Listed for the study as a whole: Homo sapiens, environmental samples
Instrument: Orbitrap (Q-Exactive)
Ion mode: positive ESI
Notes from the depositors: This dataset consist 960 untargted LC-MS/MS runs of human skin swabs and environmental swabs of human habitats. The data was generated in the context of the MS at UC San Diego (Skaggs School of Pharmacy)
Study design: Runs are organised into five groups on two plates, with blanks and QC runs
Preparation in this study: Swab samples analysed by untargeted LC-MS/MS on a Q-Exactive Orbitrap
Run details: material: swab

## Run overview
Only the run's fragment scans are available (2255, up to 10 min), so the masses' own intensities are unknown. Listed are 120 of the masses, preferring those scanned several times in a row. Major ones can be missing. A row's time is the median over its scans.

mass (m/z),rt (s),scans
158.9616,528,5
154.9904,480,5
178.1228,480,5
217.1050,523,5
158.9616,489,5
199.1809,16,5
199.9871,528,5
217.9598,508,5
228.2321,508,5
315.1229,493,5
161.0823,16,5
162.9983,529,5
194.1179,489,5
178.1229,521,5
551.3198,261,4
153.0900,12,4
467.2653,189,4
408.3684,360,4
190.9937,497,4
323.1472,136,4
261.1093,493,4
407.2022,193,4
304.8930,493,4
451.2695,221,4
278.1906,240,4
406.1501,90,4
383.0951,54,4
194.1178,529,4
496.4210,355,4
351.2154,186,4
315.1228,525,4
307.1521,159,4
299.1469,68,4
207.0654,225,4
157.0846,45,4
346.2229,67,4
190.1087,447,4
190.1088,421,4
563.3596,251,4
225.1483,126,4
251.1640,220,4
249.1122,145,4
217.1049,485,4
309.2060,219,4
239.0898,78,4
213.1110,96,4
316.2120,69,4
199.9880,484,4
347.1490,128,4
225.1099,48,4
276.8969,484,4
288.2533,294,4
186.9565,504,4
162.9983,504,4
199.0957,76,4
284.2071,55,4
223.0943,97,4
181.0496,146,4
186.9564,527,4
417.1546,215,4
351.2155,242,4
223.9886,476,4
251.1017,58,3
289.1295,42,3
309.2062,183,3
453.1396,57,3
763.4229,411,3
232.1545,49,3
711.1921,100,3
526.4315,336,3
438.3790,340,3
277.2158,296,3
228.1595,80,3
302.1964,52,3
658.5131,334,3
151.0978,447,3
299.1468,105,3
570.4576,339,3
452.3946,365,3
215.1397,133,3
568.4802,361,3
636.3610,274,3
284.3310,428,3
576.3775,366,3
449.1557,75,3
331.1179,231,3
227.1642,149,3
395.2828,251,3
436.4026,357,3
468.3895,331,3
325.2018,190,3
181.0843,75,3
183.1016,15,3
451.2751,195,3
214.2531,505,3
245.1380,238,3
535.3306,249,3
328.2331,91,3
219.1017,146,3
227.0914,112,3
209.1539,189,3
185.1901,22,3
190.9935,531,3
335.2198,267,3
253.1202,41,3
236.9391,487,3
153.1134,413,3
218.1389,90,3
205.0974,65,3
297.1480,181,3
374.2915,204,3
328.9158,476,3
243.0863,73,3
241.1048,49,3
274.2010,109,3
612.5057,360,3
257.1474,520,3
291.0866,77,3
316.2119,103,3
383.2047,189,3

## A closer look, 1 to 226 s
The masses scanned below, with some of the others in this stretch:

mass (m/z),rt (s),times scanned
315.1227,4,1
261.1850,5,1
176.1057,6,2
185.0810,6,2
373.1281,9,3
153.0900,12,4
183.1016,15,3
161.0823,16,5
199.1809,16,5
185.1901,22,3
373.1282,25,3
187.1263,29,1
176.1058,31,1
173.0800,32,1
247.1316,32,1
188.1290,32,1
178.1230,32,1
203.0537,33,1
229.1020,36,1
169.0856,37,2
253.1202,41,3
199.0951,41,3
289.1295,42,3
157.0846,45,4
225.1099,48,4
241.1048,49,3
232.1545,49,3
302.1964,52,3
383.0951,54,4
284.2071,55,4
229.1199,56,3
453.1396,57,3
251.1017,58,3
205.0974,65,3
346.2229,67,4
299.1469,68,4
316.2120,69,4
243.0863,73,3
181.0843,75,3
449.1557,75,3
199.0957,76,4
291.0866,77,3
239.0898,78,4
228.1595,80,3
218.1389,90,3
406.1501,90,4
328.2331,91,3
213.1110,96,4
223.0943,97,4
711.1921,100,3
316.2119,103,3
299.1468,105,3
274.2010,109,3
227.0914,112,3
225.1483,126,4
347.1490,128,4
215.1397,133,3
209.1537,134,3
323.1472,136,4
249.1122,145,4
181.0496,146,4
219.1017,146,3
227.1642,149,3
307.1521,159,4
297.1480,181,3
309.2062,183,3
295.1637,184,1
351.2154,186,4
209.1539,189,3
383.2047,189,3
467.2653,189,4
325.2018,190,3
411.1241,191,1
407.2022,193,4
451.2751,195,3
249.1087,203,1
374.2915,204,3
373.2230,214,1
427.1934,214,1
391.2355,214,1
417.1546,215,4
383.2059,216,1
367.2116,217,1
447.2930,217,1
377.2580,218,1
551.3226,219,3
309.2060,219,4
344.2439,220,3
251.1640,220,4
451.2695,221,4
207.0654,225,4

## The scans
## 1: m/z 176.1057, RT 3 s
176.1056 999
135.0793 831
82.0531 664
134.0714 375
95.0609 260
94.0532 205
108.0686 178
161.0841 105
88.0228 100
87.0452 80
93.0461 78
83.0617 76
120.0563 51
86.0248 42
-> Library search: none. No confident formula. Small ions: 134.0714 C7H8N3+.

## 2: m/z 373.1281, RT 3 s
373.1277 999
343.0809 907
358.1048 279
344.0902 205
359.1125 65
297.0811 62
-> Ion C20H21O7+, likely [M+H]+ of C20H20O7; structure open.
Fragment ions:
  m/z 343.0809 C18H15O7+
  m/z 344.0902 C18H16O7+•
  m/z 358.1048 C19H18O7+•
  m/z 359.1125 C19H19O7+
  m/z 373.1277 C20H21O7+ precursor

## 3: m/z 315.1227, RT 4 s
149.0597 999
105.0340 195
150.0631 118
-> [M+H]+ of C18H18O5; probably Diethylene glycol dibenzoate, O=C(OCCOCCOC(=O)c1ccccc1)c1ccccc1 or a near isomer.
Chance of each structure for C18H18O5 [M+H]+:
  Diethylene glycol dibenzoate, O=C(OCCOCCOC(=O)c1ccccc1)c1ccccc1 (42%)
  none of these (58%)
Fragment ions:
  m/z 105.0340 C7H5O+
  m/z 149.0597 C9H9O2+

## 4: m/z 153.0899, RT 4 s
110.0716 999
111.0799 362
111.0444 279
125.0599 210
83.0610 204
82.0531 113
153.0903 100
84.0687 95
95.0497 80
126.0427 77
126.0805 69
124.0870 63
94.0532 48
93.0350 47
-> Ion C9H13O2+, likely [M+H]+ of C9H12O2; structure open.

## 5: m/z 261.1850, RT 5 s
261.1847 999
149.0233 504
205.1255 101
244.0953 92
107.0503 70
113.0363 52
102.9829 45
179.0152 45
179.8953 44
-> Best ion formula, uncertain: C17H25O2+. A better scan would help confirm this.

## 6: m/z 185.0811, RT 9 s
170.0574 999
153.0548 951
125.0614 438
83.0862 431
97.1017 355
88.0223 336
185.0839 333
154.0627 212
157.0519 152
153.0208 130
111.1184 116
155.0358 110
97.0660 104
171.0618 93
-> Ion C9H13O4+, likely [M+H]+ of C9H12O4; structure open.
Fragment ions:
  m/z 83.0862 C6H11+
  m/z 97.1017 C7H13+
  m/z 153.0548 C8H9O3+
  m/z 154.0627 C8H10O3+•
  m/z 170.0574 C8H10O4+•

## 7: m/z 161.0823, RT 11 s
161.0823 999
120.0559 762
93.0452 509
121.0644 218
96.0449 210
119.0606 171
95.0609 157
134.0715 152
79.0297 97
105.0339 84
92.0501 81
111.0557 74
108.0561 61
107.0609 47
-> Ion formula C8H9N4+; adduct and structure open.
Fragment ions:
  m/z 79.0297 C4H3N2+
  m/z 92.0501 C6H6N+
  m/z 93.0452 C5H5N2+
  m/z 95.0609 C5H7N2+
  m/z 107.0609 C6H7N2+
  m/z 108.0561 C5H6N3+
  m/z 119.0606 C7H7N2+
  m/z 120.0559 C6H6N3+
  m/z 121.0644 C6H7N3+•
  m/z 134.0715 C7H8N3+
  m/z 161.0823 C8H9N4+ precursor

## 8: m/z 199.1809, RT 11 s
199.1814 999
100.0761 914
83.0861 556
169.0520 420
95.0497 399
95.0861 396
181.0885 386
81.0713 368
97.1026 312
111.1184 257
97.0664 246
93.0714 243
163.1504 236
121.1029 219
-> Best ion formula, uncertain: C11H23N2O+. This ion alone may not settle the call.

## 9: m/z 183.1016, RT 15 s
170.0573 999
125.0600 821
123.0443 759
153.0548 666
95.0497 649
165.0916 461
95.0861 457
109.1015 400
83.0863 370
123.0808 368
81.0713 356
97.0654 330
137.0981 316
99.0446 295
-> Ion C10H15O3+, likely [M+H]+ of C10H14O3; structure open.
Fragment ions:
  m/z 83.0863 C6H11+
  m/z 95.0497 C6H7O+
  m/z 95.0861 C7H11+
  m/z 97.0654 C6H9O+
  m/z 99.0446 C5H7O2+
  m/z 109.1015 C8H13+
  m/z 123.0443 C7H7O2+
  m/z 125.0600 C7H9O2+
  m/z 153.0548 C8H9O3+
  m/z 165.0916 C10H13O2+

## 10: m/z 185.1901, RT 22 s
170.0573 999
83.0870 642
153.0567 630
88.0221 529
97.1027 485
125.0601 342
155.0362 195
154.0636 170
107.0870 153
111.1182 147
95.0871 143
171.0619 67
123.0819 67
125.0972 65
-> Ion C12H25O+, likely [M+H]+ of C12H24O; structure open. Much of the strong signal is not assigned to this ion.

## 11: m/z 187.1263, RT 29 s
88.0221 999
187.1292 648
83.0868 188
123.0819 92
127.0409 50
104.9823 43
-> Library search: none. Candidate ion formulas, none certain: C9H19N2S+ 0.23.

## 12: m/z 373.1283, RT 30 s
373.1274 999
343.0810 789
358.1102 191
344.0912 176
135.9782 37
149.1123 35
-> Ion C20H21O7+, likely [M+H]+ of C20H20O7; structure open.
Chance of each structure for C20H20O7 [M+H]+:
  Tangeritin, COc1ccc(-c2cc(=O)c3c(OC)c(OC)c(OC)c(OC)c3o2)cc1 (36%)
  3,4',5,6,7-Pentamethoxyflavone, COc1ccc(-c2oc3cc(OC)c(OC)c(OC)c3c(=O)c2OC)cc1 (10%)
  3,4',5,6,8-Pentamethoxyflavone, COc1ccc(-c2oc3c(OC)cc(OC)c(OC)c3c(=O)c2OC)cc1 (3%)
  none of these (51%)
Fragment ions:
  m/z 343.0810 C18H15O7+
  m/z 373.1274 C20H21O7+ precursor

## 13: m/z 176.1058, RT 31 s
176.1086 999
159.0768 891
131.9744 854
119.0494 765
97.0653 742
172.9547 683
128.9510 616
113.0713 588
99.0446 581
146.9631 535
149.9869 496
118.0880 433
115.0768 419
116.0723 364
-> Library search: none. No confident formula. Small ions: 97.0653 C6H9O+.

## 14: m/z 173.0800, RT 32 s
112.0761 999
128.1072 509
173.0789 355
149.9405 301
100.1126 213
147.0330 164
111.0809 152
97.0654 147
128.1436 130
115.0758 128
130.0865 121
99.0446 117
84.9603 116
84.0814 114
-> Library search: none. No confident formula. Small ions: 115.0758 C6H11O2+, 112.0761 C6H10NO+, 111.0809 C7H11O+, 99.0446 C5H7O2+, 97.0654 C6H9O+.

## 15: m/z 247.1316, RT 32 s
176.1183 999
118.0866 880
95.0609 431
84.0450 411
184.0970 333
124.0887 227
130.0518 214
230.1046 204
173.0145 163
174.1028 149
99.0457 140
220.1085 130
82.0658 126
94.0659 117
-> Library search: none. No confident formula. Precursor loses NH3 to 230.1046. Small ions: 174.1028 C10H12N3+, 95.0609 C5H7N2+, 94.0659 C6H8N+, 84.0450 C4H6NO+, 82.0658 C5H8N+. Commonly read as 84.0450 (glutamate or glutamine fragment), though other structures fit.

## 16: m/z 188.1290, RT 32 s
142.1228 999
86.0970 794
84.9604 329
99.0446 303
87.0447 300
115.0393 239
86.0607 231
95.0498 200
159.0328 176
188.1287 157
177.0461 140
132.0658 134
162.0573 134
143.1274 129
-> Ion C9H18NO3+, likely [M+H]+ of C9H17NO3; structure open.
Fragment ions:
  m/z 86.0607 C4H8NO+
  m/z 86.0970 C5H12N+
  m/z 87.0447 C4H7O2+
  m/z 95.0498 C6H7O+
  m/z 99.0446 C5H7O2+
  m/z 115.0393 C5H7O3+
  m/z 132.0658 C5H10NO3+
  m/z 142.1228 C8H16NO+
  m/z 188.1287 C9H18NO3+ precursor

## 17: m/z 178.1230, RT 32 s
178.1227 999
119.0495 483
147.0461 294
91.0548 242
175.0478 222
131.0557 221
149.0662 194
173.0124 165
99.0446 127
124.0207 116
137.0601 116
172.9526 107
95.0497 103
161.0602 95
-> Ion C11H16NO+, likely [M+H]+ of C11H15NO; structure open.

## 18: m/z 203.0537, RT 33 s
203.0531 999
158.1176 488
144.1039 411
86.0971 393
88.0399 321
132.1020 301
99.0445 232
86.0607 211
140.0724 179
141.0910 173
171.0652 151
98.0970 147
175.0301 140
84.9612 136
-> Best ion formula, uncertain: C7H8N4NaO2+. This ion alone may not settle the call. Much of the strong signal is not assigned to this ion.

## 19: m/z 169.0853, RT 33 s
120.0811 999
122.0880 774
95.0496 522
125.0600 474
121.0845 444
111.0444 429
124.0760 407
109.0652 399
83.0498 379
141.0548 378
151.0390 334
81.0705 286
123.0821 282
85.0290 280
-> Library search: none. No confident formula. Precursor loses C2H4 to 141.0548, C2H4O2 to 109.0652. Small ions: 141.0548 C7H9O3+, 125.0600 C7H9O2+, 124.0760 C7H10NO+, 120.0811 C8H10N+, 111.0444 C6H7O2+, 109.0652 C7H9O+, 95.0496 C6H7O+, 85.0290 C4H5O2+, 83.0498 C5H7O+, 81.0705 C6H9+. Commonly read as 120.0811 (phenylalanine immonium), though other structures fit.

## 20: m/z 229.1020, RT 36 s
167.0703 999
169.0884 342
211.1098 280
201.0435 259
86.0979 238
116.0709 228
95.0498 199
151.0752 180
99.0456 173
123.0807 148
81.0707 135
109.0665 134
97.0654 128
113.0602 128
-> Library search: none. No confident formula. Small ions: 116.0709 C5H10NO2+, 113.0602 C6H9O2+, 97.0654 C6H9O+, 95.0498 C6H7O+, 81.0707 C6H9+.

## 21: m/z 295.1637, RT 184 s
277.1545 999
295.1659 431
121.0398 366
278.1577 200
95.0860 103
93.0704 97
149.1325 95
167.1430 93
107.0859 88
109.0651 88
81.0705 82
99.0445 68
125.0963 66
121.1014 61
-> Reads as metal adduct ion.

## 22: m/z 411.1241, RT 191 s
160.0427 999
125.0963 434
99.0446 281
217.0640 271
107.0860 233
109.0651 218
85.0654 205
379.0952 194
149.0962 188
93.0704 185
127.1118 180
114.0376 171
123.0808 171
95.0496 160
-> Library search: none. No confident formula. Small ions: 149.0962 C10H13O+, 127.1118 C8H15O+, 109.0651 C7H9O+, 107.0860 C8H11+, 99.0446 C5H7O2+, 95.0496 C6H7O+, 93.0704 C7H9+, 85.0654 C5H9O+.

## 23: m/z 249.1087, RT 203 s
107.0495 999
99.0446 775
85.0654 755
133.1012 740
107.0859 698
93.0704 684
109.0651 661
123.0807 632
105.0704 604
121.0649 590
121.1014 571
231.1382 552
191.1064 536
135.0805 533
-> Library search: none. Candidate ion formulas, none certain: C9H17N2O6+ 0.09. Small ions: 135.0805 C9H11O+, 133.1012 C10H13+, 121.1014 C9H13+, 121.0649 C8H9O+, 109.0651 C7H9O+, 107.0859 C8H11+, 107.0495 C7H7O+, 105.0704 C8H9+, 99.0446 C5H7O2+, 93.0704 C7H9+, 85.0654 C5H9O+.

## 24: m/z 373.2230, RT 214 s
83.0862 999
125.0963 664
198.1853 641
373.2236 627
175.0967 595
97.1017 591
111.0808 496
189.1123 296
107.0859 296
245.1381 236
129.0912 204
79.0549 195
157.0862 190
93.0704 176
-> Best ion formula, uncertain: C19H33O7+. A better scan would help confirm this.
Fragment ions:
  m/z 79.0549 C6H7+
  m/z 83.0862 C6H11+
  m/z 93.0704 C7H9+
  m/z 97.1017 C7H13+
  m/z 107.0859 C8H11+
  m/z 111.0808 C7H11O+
  m/z 129.0912 C7H13O2+
  m/z 157.0862 C8H13O3+
  m/z 175.0967 C8H15O4+
  m/z 189.1123 C9H17O4+
  m/z 245.1381 C12H21O5+
  m/z 373.2236 C19H33O7+ precursor

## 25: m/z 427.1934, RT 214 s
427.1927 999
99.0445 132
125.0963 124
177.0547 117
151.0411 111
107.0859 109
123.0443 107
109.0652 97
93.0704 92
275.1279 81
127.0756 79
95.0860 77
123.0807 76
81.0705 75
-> Best ion formula, uncertain: C19H32NaO9+. A better scan would help confirm this.
Fragment ions:
  m/z 81.0705 C6H9+
  m/z 93.0704 C7H9+
  m/z 95.0860 C7H11+
  m/z 99.0445 C5H7O2+
  m/z 107.0859 C8H11+
  m/z 109.0652 C7H9O+
  m/z 123.0443 C7H7O2+
  m/z 127.0756 C7H11O2+
  m/z 177.0547 C10H9O3+
  m/z 275.1279 C16H19O4+
  m/z 427.1927 C19H32NaO9+ precursor

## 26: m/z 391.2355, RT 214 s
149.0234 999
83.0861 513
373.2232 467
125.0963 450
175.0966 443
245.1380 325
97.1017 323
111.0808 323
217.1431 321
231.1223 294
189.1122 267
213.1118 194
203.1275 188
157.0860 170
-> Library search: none. Candidate ion formulas, none certain: C20H31N4O4+ 0.30. Small ions: 157.0860 C8H13O3+, 111.0808 C7H11O+, 97.1017 C7H13+, 83.0861 C6H11+.

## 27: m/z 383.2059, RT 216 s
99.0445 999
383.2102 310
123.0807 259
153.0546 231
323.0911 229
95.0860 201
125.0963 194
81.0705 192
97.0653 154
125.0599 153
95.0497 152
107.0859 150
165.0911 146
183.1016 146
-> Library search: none. Candidate ion formulas, none certain: C20H31O7+ 0.65. Assuming C20H31O7+: assigned ions: 183.1016 C10H15O3+, 165.0911 C10H13O2+, 153.0546 C8H9O3+, 125.0599 C7H9O2+, 107.0859 C8H11+, 99.0445 C5H7O2+, 97.0653 C6H9O+, 95.0860 C7H11+, 95.0497 C6H7O+, 81.0705 C6H9+.

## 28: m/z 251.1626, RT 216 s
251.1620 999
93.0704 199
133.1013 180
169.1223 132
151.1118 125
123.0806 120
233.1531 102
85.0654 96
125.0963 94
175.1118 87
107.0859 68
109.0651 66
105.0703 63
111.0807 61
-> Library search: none. No confident formula. Precursor loses H2O to 233.1531. Small ions: 151.1118 C10H15O+, 133.1013 C10H13+, 111.0807 C7H11O+, 109.0651 C7H9O+, 107.0859 C8H11+, 105.0703 C8H9+, 85.0654 C5H9O+.

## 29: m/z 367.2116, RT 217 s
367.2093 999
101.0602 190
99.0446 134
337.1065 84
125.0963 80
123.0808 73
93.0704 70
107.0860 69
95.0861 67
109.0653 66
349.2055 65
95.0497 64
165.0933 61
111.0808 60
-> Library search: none. No confident formula. Small ions: 111.0808 C7H11O+, 109.0653 C7H9O+, 107.0860 C8H11+, 101.0602 C5H9O2+, 99.0446 C5H7O2+, 95.0861 C7H11+, 95.0497 C6H7O+, 93.0704 C7H9+.

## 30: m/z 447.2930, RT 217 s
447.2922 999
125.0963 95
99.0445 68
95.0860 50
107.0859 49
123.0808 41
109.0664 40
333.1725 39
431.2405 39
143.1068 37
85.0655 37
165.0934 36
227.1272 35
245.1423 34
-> Ion C21H44NaO8+, likely [M+Na]+ of C21H44O8; structure open. This ion alone may not settle the call.
Fragment ions:
  m/z 85.0655 C5H9O+
  m/z 95.0860 C7H11+
  m/z 99.0445 C5H7O2+
  m/z 107.0859 C8H11+
  m/z 143.1068 C8H15O2+
  m/z 227.1272 C12H19O4+
  m/z 447.2922 C21H44NaO8+ precursor

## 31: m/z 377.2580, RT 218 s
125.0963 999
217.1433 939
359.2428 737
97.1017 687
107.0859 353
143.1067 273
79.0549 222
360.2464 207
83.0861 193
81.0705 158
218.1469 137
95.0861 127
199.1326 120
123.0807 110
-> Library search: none. No confident formula. Small ions: 143.1067 C8H15O2+, 107.0859 C8H11+, 97.1017 C7H13+, 95.0861 C7H11+, 83.0861 C6H11+, 81.0705 C6H9+, 79.0549 C6H7+.

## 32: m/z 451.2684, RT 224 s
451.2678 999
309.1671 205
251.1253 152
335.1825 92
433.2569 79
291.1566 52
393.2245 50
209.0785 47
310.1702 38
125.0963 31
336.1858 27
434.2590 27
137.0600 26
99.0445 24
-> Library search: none. Candidate ion formulas, none certain: C23H40NaO7+ 0.28. Small ions: 99.0445 C5H7O2+.

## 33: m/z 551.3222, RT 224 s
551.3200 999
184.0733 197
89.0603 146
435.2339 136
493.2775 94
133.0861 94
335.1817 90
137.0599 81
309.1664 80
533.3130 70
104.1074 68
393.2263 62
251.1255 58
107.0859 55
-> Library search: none. No confident formula. Precursor loses H2O to 533.3130. Small ions: 133.0861 C6H13O3+, 107.0859 C8H11+, 104.1074 C5H14NO+, 89.0603 C4H9O2+. Commonly read as 133.0861 (polyethylene glycol unit), 104.1074 (choline), 89.0603 (polyethylene glycol unit), though other structures fit.

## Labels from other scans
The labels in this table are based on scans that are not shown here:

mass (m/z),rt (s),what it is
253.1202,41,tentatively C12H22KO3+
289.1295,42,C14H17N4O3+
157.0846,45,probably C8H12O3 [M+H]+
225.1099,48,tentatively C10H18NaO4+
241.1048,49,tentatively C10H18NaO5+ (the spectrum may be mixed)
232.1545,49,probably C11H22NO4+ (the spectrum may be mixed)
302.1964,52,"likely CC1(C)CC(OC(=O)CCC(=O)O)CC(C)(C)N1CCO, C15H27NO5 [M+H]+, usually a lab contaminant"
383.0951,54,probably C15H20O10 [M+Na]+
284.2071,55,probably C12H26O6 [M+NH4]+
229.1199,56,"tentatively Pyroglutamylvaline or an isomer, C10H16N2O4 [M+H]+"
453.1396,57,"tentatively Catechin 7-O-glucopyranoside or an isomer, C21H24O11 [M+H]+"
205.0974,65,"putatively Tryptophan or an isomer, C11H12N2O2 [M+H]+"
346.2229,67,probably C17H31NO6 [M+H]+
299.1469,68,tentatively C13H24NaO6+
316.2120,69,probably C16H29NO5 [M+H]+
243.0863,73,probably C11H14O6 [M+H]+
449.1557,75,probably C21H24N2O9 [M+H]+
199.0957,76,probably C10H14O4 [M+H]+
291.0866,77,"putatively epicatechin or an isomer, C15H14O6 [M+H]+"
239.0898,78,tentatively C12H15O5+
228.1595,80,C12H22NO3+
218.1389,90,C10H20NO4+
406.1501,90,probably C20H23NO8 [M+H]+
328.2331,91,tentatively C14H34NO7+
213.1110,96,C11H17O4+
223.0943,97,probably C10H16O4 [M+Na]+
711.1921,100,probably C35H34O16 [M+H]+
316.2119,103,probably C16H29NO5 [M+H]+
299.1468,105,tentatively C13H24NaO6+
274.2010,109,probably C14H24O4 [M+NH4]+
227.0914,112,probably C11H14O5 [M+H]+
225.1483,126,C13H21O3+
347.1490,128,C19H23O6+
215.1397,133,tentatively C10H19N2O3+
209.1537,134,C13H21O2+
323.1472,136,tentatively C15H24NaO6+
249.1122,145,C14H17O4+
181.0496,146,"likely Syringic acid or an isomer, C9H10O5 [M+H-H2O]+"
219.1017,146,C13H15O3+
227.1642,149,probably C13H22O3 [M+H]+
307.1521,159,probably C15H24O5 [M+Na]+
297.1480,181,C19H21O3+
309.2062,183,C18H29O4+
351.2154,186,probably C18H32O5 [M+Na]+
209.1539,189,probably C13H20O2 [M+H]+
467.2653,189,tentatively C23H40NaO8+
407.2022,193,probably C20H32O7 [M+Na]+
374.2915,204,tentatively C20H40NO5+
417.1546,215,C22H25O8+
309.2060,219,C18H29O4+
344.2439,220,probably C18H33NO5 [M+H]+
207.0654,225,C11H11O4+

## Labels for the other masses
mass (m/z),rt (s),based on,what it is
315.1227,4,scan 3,"likely Diethylene glycol dibenzoate or an isomer, C18H18O5 [M+H]+, usually a lab contaminant"
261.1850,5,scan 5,tentatively C17H25O2+
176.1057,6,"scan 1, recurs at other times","unlabelled (perhaps background, or a peak's tail)"
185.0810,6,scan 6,probably C9H12O4 [M+H]+
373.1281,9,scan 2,probably C20H20O7 [M+H]+
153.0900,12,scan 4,probably C9H12O2 [M+H]+
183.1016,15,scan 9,probably C10H14O3 [M+H]+
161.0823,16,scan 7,C8H9N4+
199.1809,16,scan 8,tentatively C11H23N2O+
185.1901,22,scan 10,probably C12H24O [M+H]+ (the spectrum may be mixed)
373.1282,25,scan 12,probably C20H20O7 [M+H]+
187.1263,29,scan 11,unlabelled
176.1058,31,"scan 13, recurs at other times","unlabelled (perhaps background, or a peak's tail)"
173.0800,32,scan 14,unlabelled
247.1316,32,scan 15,unlabelled
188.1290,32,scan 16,probably C9H17NO3 [M+H]+
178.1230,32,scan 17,probably C11H15NO [M+H]+
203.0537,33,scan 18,tentatively C7H8N4NaO2+ (the spectrum may be mixed)
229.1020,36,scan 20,unlabelled
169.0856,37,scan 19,unlabelled
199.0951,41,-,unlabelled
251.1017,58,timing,probably [M+Na]+ of the molecule that gives 229.1199 (tentatively Pyroglutamylvaline or an isomer)
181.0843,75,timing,probably [M+H-H2O]+ of the molecule that gives 199.0957 (C10H14O4)
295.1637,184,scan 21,probably a metal adduct ion
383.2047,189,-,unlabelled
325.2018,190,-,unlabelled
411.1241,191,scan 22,unlabelled
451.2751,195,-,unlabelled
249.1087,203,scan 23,unlabelled
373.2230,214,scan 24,tentatively C19H33O7+
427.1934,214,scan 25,tentatively C19H32NaO9+
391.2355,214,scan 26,unlabelled
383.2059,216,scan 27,unlabelled
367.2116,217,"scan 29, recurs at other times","unlabelled (perhaps background, or a peak's tail)"
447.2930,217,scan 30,probably C21H44O8 [M+Na]+
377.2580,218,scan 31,unlabelled
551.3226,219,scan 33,unlabelled
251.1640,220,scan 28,unlabelled
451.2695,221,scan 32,unlabelled

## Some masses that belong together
- At 56 s, 2 masses probably come from one molecule, tentatively Pyroglutamylvaline or an isomer (C10H16N2O4): 229.1199 [M+H]+ and 251.1017 [M+Na]+.
- At 76 s, 2 masses probably come from one molecule, C10H14O4: 199.0957 [M+H]+ and 181.0843 [M+H-H2O]+.